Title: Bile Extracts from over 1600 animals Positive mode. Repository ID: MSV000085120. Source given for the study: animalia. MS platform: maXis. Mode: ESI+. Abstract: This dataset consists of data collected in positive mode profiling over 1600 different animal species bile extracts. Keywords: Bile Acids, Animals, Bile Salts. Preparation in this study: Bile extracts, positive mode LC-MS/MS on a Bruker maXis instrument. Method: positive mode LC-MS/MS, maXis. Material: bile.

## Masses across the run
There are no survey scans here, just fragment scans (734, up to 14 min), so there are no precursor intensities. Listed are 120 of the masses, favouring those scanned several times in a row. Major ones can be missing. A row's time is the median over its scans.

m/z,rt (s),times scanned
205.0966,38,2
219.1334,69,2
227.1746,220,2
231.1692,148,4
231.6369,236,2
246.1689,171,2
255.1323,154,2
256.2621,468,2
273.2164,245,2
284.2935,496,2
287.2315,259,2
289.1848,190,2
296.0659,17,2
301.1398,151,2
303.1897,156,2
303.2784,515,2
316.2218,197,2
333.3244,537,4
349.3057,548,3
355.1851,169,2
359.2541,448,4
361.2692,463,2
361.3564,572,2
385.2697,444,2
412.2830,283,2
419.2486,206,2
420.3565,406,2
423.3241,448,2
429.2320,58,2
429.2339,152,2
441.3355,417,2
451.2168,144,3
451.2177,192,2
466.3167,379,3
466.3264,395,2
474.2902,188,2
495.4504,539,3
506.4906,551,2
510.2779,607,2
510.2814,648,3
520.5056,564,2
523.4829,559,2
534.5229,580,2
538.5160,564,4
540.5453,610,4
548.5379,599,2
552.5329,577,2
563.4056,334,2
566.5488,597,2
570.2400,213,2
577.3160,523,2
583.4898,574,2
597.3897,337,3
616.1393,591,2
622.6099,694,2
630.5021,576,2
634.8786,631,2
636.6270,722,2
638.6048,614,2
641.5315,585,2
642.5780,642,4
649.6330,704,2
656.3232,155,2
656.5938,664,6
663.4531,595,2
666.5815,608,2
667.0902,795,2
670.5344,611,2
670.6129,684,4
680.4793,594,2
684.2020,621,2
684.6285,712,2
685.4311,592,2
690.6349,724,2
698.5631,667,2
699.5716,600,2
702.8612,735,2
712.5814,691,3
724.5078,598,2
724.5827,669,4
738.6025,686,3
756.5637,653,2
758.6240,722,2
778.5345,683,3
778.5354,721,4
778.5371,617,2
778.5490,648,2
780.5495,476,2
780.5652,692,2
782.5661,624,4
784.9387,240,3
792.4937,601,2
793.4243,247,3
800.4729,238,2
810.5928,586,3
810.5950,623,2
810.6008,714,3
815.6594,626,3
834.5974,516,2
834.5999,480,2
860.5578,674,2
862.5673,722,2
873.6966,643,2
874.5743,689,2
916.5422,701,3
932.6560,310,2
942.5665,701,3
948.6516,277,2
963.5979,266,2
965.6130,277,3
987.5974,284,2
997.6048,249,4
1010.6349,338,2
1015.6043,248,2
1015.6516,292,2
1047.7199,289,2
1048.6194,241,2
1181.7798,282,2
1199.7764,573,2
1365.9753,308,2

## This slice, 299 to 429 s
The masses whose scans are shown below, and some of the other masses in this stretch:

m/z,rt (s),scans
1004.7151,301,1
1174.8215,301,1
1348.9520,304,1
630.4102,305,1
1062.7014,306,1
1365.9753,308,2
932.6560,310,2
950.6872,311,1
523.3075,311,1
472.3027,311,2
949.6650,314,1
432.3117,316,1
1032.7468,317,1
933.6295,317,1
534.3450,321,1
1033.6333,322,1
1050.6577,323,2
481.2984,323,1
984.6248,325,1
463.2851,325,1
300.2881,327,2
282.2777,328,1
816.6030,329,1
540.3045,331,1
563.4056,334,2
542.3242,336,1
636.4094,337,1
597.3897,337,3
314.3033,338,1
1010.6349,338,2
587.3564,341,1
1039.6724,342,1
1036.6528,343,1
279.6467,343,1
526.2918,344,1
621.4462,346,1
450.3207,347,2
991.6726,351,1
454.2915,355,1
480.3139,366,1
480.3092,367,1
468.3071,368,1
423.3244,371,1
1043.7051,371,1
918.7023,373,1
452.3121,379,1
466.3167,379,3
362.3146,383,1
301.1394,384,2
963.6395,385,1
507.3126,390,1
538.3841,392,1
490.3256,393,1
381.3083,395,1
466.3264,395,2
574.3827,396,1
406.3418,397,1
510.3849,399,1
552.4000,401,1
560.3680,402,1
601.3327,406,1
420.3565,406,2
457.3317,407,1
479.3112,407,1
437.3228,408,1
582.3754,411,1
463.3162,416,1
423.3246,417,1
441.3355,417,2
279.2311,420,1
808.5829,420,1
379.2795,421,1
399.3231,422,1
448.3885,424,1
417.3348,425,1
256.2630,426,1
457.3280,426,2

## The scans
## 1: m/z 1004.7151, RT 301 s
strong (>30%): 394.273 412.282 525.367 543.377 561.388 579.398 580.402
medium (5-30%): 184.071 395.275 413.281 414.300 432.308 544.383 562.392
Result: Ion C56H98N3O12+, likely [2M+NH4]+ of C28H47NO6; structure open. Another ion of the same compound would help confirm this.
Annotated peaks:
184.071: C7H10N3O3+
414.300: C26H40NO3+
561.388: C32H53N2O6+

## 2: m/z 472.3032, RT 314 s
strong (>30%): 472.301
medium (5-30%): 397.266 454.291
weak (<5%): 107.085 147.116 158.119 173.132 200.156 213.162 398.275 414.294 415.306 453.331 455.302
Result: [M+Na]+ of C26H43NO5; probably glycodeoxycholic acid, CC(CCC(=O)NCC(=O)O)C1CCC2C3CCC4CC(O)CCC4(C)C3CC(O)C12C or a near isomer. A better scan would help confirm this.
Possible structures for C26H43NO5 [M+Na]+ (probability):
glycodeoxycholic acid, CC(CCC(=O)NCC(=O)O)C1CCC2C3CCC4CC(O)CCC4(C)C3CC(O)C12C, p=39%
Glycoursodeoxycholic acid, CC(CCC(=O)NCC(=O)O)C1CCC2C3C(O)CC4CC(O)CCC4(C)C3CCC12C, p=10%
Glycohyodeoxycholic acid, CC(CCC(=O)NCC(=O)O)C1CCC2C3CC(O)C4CC(O)CCC4(C)C3CCC12C, p=3%
something else, p=48%
Annotated peaks:
107.085: C8H11+
147.116: C11H15+
173.132: C13H17+
397.266: C24H38NaO3+ loss of C2H5NO2
454.291: C26H41NNaO4+ loss of H2O
472.301: C26H43NNaO5+ (precursor)

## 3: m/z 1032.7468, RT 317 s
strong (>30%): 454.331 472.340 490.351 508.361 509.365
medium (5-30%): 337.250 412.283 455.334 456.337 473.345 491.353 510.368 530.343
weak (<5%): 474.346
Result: Tentatively Val-CA, CC(C)C(NC(=O)CCC(C)C1CCC2C3C(O)CC4CC(O)CCC4(C)C3CC(O)C12C)C(=O)O or a related isomer (C29H49NO6, [2M+NH4]+). Class: Steroids and steroid derivatives. Another ion of the same compound would help confirm this.

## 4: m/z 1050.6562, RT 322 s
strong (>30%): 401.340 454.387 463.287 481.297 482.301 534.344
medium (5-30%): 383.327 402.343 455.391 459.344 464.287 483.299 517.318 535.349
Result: Ion C54H100NO14S2+, likely [2M+NH4]+ of C27H48O7S; structure open. Class: Steroids and steroid derivatives. Another ion of the same compound would help confirm this.
Annotated peaks:
383.327: C27H43O+
454.387: C27H52NO4+

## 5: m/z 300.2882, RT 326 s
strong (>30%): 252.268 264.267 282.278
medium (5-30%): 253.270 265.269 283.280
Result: The ion is C18H38NO2+. A better scan would help confirm this.
Annotated peaks:
252.268: C17H34N+ loss of CH4O2
264.267: C18H34N+ loss of 2 H2O
282.278: C18H36NO+ loss of H2O

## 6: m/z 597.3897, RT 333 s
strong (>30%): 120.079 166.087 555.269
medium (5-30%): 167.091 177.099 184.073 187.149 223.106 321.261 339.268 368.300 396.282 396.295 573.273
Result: Ion C35H53N2O6+, likely [M+H]+ of C35H52N2O6; structure open. Class: Steroids and steroid derivatives. A better scan would help confirm this.
Possible structures for C35H52N2O6 [M+H]+ (probability):
CC(CCC(=O)NCC(=O)NC(Cc1ccccc1)C(=O)O)C1CCC2C3CCC4CC(O)CCC4(C)C3CC(O)C12C (in silico), p=13%
CC(CCC(=O)NCC(=O)NC(Cc1ccccc1)C(=O)O)C1CCC2C3C(O)CC4CC(O)CCC4(C)C3CCC12C (in silico), p=3%
something else, p=84%
Annotated peaks:
120.079: C8H10N+
166.087: C9H12NO2+
187.149: C14H19+
223.106: C11H15N2O3+
321.261: C17H37O5+
339.268: C24H35O+

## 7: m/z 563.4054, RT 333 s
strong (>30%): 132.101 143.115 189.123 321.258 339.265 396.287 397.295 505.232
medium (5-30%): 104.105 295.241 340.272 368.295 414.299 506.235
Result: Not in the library, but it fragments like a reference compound (CC(CCC(=O)NCC(=O)NCC(=O)O)C1CCC2C3CCC4CC(O)CCC4(C)C3CC(O)C12C) offset by +56.0626 = +C4H8. Likely C32H54N2O6, observed as [M+H]+. The scaffold is a hypothesis.
Annotated peaks:
189.123: C8H17N2O3+
295.241: C22H31+
321.258: C17H37O5+
368.295: C25H38NO+
397.295: C23H41O5+
414.299: C26H40NO3+

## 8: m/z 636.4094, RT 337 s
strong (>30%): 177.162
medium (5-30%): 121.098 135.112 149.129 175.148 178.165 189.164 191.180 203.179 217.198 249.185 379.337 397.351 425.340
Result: Ion C35H58NO9+, likely [M+NH4]+ of C35H54O9; structure open.
Annotated peaks:
175.148: C13H19+
177.162: C13H21+
189.164: C14H21+
191.180: C14H23+
203.179: C15H23+
249.185: C16H25O2+
379.337: C28H43+
425.340: C29H45O2+

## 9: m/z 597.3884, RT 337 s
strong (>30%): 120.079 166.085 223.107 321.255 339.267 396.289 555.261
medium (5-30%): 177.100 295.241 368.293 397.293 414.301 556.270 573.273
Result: Ion C35H53N2O6+, likely [M+H]+ of C35H52N2O6; structure open. Class: Steroids and steroid derivatives.
Possible structures for C35H52N2O6 [M+H]+ (probability):
CC(CCC(=O)NCC(=O)NC(Cc1ccccc1)C(=O)O)C1CCC2C3CCC4CC(O)CCC4(C)C3CC(O)C12C (in silico), p=16%
CC(CCC(=O)NCC(=O)NC(Cc1ccccc1)C(=O)O)C1CCC2C3C(O)CC4CC(O)CCC4(C)C3CCC12C (in silico), p=4%
something else, p=80%
Annotated peaks:
120.079: C8H10N+
166.085: C9H12NO2+
177.100: C10H13N2O+
223.107: C11H15N2O3+
295.241: C22H31+
339.267: C24H35O+
368.293: C25H38NO+
396.289: C26H38NO2+
414.301: C26H40NO3+

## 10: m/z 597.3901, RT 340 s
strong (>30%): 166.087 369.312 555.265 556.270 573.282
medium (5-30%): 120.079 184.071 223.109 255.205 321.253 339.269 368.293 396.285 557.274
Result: Ion C35H53N2O6+, likely [M+H]+ of C35H52N2O6; structure open. Class: Steroids and steroid derivatives. A better scan would help confirm this.
Possible structures for C35H52N2O6 [M+H]+ (probability):
CC(CCC(=O)NCC(=O)NC(Cc1ccccc1)C(=O)O)C1CCC2C3CCC4CC(O)CCC4(C)C3CC(O)C12C (in silico), p=14%
CC(CCC(=O)NCC(=O)NC(Cc1ccccc1)C(=O)O)C1CCC2C3C(O)CC4CC(O)CCC4(C)C3CCC12C (in silico), p=3%
something else, p=83%
Annotated peaks:
120.079: C8H10N+
166.087: C9H12NO2+
255.205: C14H27N2O2+
339.269: C24H35O+
368.293: C25H38NO+

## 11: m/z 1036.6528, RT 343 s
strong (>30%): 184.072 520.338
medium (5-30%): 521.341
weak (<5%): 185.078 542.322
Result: Best ion formula, uncertain: C52H97N2O14P2+. What was isolated is the M+1 isotope of that ion.

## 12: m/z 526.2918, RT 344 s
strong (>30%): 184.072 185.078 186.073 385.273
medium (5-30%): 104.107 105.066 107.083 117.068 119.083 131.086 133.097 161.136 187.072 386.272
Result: The ion is C27H45NO7P+. Class: Glycerophospholipids.
Annotated peaks:
104.107: C5H14NO+
107.083: C8H11+
117.068: C9H9+
131.086: C10H11+
184.072: C5H15NO4P+
187.072: C5H16O5P+
385.273: C25H37O3+

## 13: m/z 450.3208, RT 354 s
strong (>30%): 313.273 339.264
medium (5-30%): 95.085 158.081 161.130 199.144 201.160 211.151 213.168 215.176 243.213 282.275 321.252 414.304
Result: Ion C26H44NO5+, likely [M+H]+ of C26H43NO5; structure open. Class: Steroids and steroid derivatives.
Possible structures for C26H43NO5 [M+H]+ (probability):
glycodeoxycholic acid, CC(CCC(=O)NCC(=O)O)C1CCC2C3CCC4CC(O)CCC4(C)C3CC(O)C12C, p=26%
something else, p=74%
Annotated peaks:
95.085: C7H11+
158.081: C7H12NO3+
161.130: C12H17+
215.176: C16H23+
282.275: C18H36NO+
313.273: C19H37O3+
339.264: C24H35O+

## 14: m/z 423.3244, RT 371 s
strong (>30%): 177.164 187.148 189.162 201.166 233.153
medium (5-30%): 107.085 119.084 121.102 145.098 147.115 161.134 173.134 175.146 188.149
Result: The ion is C29H43O2+.
Annotated peaks:
107.085: C8H11+
119.084: C9H11+
121.102: C9H13+
147.115: C11H15+
175.146: C13H19+
177.164: C13H21+
187.148: C14H19+
189.162: C14H21+
233.153: C15H21O2+

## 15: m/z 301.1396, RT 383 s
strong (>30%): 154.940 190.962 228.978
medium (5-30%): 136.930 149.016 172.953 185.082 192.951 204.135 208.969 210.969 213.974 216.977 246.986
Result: Best ion formula, uncertain: C16H22NaO4+. Another ion of the same compound would help confirm this. Some main peaks are unassigned, so the spectrum may be mixed.

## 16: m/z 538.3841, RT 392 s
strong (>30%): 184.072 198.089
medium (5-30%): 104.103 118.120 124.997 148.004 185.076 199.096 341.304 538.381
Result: Ion C27H57NO7P+, likely [M+H]+ of C27H56NO7P; structure open. Class: Glycerophospholipids.
Annotated peaks:
184.072: C5H15NO4P+
199.096: C10H15O4+
341.304: C21H41O3+
538.381: C27H57NO7P+ (precursor)

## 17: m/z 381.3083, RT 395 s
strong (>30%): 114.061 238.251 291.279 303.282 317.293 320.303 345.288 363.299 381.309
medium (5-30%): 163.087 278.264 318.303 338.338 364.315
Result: Losses from the precursor: H2O to 363.299, 2 H2O to 345.288, CH2O2 + H2O to 317.293. Tentative formulas, best first: C22H41N2O3+, score 0.84. The first would be C22H40N2O3 as [M+H]+. Under C22H41N2O3+: fragment formulas: 363.299 C22H39N2O2+, 345.288 C22H37N2O+, 317.293 C21H37N2+, 291.279 C19H35N2+, 238.251 C16H32N+, 163.087 C9H11N2O+. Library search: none.

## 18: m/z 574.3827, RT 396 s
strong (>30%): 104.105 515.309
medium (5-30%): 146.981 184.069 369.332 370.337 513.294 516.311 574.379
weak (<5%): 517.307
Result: Ion C28H58NNaO7P+, likely [M+Na]+ of C28H58NO7P; structure open. Class: Glycerophospholipids.
Annotated peaks:
104.105: C5H14NO+
146.981: C2H5NaO4P+
369.332: C23H45O3+
515.309: C25H49NaO7P+ loss of C3H9N
574.379: C28H58NNaO7P+ (precursor)

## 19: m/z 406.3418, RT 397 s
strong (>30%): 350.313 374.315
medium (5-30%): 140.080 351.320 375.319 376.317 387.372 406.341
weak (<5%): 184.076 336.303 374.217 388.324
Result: Losses from the precursor: CH4O to 374.315. Tentative formulas, best first: C24H44N3O2+, score 0.29. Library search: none.

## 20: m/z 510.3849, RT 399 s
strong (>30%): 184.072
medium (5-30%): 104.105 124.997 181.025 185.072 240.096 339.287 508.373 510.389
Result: Ion C26H57NO6P+, likely [M+H]+ of C26H56NO6P; structure open. A better scan would help confirm this.
Annotated peaks:
181.025: C5H10O5P+
184.072: C5H15NO4P+
240.096: C8H19NO5P+
510.389: C26H57NO6P+ (precursor)

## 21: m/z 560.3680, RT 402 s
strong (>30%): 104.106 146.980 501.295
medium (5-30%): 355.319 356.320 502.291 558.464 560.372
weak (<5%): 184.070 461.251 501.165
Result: Tentatively the lipid LPC 19:0 (C27H56NO7P, [M+Na]+).
Annotated peaks:
104.106: C5H14NO+
146.980: C2H5NaO4P+
355.319: C22H43O3+
501.295: C24H47NaO7P+ loss of C3H9N
502.291: C23H46NNaO7P+ loss of C4H10
560.372: C27H56NNaO7P+ (precursor)

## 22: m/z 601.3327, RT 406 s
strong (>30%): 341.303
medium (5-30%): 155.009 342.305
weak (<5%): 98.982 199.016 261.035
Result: Probably LPI 18:0, C27H53O12P, as [M+H]+.
Annotated peaks:
98.982: H4O4P+
155.009: C3H8O5P+
341.303: C21H41O3+

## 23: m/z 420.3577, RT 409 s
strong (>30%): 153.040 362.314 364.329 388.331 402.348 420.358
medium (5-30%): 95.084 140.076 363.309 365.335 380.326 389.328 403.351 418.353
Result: Losses from the precursor: H2O to 402.348, CH4O to 388.331. Formula: undetermined. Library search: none.

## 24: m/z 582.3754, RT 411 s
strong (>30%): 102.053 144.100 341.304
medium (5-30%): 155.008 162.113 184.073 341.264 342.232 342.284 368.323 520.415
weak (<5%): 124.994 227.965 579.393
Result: Probably LPS 22:0, C28H56NO9P, as [M+H]+.
Annotated peaks:
102.053: C4H8NO2+
144.100: C7H14NO2+
162.113: C7H16NO3+
341.264: C20H37O4+
341.304: C21H41O3+

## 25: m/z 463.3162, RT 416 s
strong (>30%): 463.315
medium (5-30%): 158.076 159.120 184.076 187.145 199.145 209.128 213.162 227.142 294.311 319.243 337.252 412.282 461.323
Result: The ion is C29H44NaO3+. Another ion of the same compound would help confirm this.
Annotated peaks:
319.243: C24H31+
463.315: C29H44NaO3+ (precursor)

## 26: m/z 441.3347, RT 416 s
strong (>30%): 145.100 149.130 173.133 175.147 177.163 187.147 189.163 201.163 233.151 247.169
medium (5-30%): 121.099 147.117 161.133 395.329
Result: The ion is C29H45O3+.
Annotated peaks:
121.099: C9H13+
145.100: C11H13+
147.117: C11H15+
149.130: C11H17+
161.133: C12H17+
173.133: C13H17+
175.147: C13H19+
177.163: C13H21+
187.147: C14H19+
189.163: C14H21+
201.163: C15H21+
233.151: C15H21O2+
247.169: C16H23O2+
395.329: C28H43O+ loss of CH2O2

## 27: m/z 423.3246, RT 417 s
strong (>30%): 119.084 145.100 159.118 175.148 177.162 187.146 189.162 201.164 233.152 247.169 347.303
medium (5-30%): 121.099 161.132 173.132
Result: The ion is C29H43O2+.
Annotated peaks:
119.084: C9H11+
121.099: C9H13+
145.100: C11H13+
161.132: C12H17+
173.132: C13H17+
175.148: C13H19+
177.162: C13H21+
187.146: C14H19+
189.162: C14H21+
201.164: C15H21+
233.152: C15H21O2+
247.169: C16H23O2+

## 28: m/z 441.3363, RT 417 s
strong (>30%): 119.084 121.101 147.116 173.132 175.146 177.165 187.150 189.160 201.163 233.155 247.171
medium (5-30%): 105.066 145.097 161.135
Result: Best ion formula, uncertain: C29H45O3+. A better scan would help confirm this.

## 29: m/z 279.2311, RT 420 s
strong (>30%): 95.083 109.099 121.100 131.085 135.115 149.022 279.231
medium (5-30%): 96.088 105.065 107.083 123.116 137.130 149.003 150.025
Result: The ion is C18H31O2+.
Annotated peaks:
95.083: C7H11+
107.083: C8H11+
109.099: C8H13+
121.100: C9H13+
123.116: C9H15+
131.085: C10H11+
135.115: C10H15+
279.231: C18H31O2+ (precursor)

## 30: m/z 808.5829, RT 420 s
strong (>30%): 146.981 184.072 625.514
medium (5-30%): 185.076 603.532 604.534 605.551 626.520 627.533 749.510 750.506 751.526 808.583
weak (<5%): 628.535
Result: Best ion formula, uncertain: C46H83NO8P+. A better scan would help confirm this.
Annotated peaks:
184.072: C5H15NO4P+
603.532: C39H71O4+
605.551: C39H73O4+
627.533: C41H71O4+
749.510: C43H74O8P+ loss of C3H9N
750.506: C42H73NO8P+ loss of C4H10
751.526: C43H76O8P+ loss of C3H7N
808.583: C46H83NO8P+ (precursor)

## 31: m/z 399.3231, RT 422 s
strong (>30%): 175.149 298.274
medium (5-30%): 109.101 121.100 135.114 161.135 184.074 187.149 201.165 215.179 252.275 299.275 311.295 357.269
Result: Best ion formula, uncertain: C27H43O2+.

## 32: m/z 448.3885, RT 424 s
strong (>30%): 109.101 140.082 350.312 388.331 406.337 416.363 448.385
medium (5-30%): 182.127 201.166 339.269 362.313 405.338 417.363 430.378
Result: Losses from the precursor: H2O to 430.378, CH4O to 416.363. Tentative formulas, best first: C27H50N3O2+, score 0.81. The first would be C27H49N3O2 as [M+H]+. Under C27H50N3O2+: assigned product ions: 430.378 C27H48N3O+, 416.363 C26H46N3O+, 406.337 C24H44N3O2+, 388.331 C24H42N3O+, 362.313 C22H40N3O+, 350.312 C21H40N3O+, 182.127 C9H16N3O+, 109.101 C8H13+. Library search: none.

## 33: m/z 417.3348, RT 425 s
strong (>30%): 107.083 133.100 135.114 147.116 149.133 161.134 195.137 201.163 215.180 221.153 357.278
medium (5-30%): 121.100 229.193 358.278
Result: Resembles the [M+H-H2O]+ spectrum of Deoxycholic acid (CC(CCC(=O)O)C1CCC2C3CCC4CC(O)CCC4(C)C3CC(O)C12C, m/z 375.2894); the precursor differs by +C3H6. That gives C27H45O3+.
Annotated peaks:
121.100: C9H13+
133.100: C10H13+
147.116: C11H15+
149.133: C11H17+
195.137: C12H19O2+
201.163: C15H21+
215.180: C16H23+
221.153: C14H21O2+
229.193: C17H25+
357.278: C24H37O2+ loss of C3H8O

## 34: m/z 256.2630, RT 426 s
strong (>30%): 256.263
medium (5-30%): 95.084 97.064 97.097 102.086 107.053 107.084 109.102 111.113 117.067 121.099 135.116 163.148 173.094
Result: Ion C16H34NO+, likely [M+H]+ of C16H33NO; structure open.

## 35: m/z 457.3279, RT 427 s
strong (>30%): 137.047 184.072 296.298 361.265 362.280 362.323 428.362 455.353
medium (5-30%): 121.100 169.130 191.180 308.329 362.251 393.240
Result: Formula: undetermined. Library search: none.

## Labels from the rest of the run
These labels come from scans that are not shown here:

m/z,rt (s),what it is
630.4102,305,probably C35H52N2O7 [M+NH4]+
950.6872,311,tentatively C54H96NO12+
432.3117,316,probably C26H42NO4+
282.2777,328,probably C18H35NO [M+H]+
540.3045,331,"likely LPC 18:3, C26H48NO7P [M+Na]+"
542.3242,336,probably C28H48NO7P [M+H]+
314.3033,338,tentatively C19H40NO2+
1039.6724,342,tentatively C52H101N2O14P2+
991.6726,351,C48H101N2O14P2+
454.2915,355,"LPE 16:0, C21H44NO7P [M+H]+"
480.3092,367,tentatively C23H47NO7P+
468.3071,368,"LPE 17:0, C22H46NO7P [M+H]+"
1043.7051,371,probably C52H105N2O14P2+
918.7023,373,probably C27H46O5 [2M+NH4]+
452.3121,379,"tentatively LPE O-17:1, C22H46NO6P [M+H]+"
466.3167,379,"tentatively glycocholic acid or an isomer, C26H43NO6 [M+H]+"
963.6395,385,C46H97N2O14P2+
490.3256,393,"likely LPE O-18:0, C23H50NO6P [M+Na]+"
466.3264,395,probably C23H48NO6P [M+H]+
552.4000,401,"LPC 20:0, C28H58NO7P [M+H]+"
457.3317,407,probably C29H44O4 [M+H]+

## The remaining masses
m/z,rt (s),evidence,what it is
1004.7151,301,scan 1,probably C28H47NO6 [2M+NH4]+
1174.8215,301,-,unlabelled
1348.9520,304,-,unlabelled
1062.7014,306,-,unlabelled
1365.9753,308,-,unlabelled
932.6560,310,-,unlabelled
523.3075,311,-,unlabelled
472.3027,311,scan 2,"likely glycodeoxycholic acid or an isomer, C26H43NO5 [M+Na]+"
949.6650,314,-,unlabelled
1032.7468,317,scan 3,"tentatively Val-CA or an isomer, C29H49NO6 [2M+NH4]+"
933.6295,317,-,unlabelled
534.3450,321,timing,probably [M+NH4]+ of the molecule that gives 1050.6577 (C27H48O7S)
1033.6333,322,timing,probably [2M+H]+ of the molecule that gives 1050.6577 (C27H48O7S)
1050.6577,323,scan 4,probably C27H48O7S [2M+NH4]+
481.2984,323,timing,probably [M+H-2H2O]+ of the molecule that gives 1050.6577 (C27H48O7S)
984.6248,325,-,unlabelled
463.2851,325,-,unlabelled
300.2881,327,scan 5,probably C18H38NO2+
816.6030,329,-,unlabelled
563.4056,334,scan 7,probably C32H54N2O6 [M+H]+
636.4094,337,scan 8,probably C35H54O9 [M+NH4]+
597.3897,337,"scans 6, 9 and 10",probably C35H52N2O6 [M+H]+
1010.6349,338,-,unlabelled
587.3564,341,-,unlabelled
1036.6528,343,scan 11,perhaps an isotope peak of C52H97N2O14P2+
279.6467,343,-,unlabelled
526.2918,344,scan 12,C27H45NO7P+
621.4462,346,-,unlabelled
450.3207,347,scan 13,probably C26H43NO5 [M+H]+
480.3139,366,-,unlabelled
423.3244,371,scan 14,C29H43O2+
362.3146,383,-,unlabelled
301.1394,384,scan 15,tentatively C16H22NaO4+ (the spectrum may be mixed)
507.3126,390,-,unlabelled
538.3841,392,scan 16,probably C27H56NO7P [M+H]+
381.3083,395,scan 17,unlabelled
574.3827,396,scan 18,probably C28H58NO7P [M+Na]+
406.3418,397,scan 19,unlabelled
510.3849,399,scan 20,probably C26H56NO6P [M+H]+
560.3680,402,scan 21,"tentatively LPC 19:0, C27H56NO7P [M+Na]+"
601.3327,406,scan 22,"likely LPI 18:0, C27H53O12P [M+H]+"
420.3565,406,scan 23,unlabelled
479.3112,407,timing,probably [M+Na]+ of the molecule that gives 457.3317 (C29H44O4)
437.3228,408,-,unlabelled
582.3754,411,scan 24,"likely LPS 22:0, C28H56NO9P [M+H]+"
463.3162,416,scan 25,probably C29H44NaO3+
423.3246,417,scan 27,C29H43O2+
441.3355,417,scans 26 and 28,C29H45O3+
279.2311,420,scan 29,C18H31O2+
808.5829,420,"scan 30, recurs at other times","tentatively C46H83NO8P+ (perhaps background, or a peak's tail)"
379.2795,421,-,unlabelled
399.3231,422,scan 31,tentatively C27H43O2+
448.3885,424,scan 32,unlabelled
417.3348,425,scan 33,C27H45O3+
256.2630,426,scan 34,probably C16H33NO [M+H]+
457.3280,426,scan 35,unlabelled

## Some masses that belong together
- At 323 s, 4 masses probably come from one molecule, C27H48O7S: 1050.6577 [2M+NH4]+, 534.3450 [M+NH4]+, 481.2984 [M+H-2H2O]+ and 1033.6333 [2M+H]+.
- At 407 s, 2 masses probably come from one molecule, C29H44O4: 457.3317 [M+H]+ and 479.3112 [M+Na]+.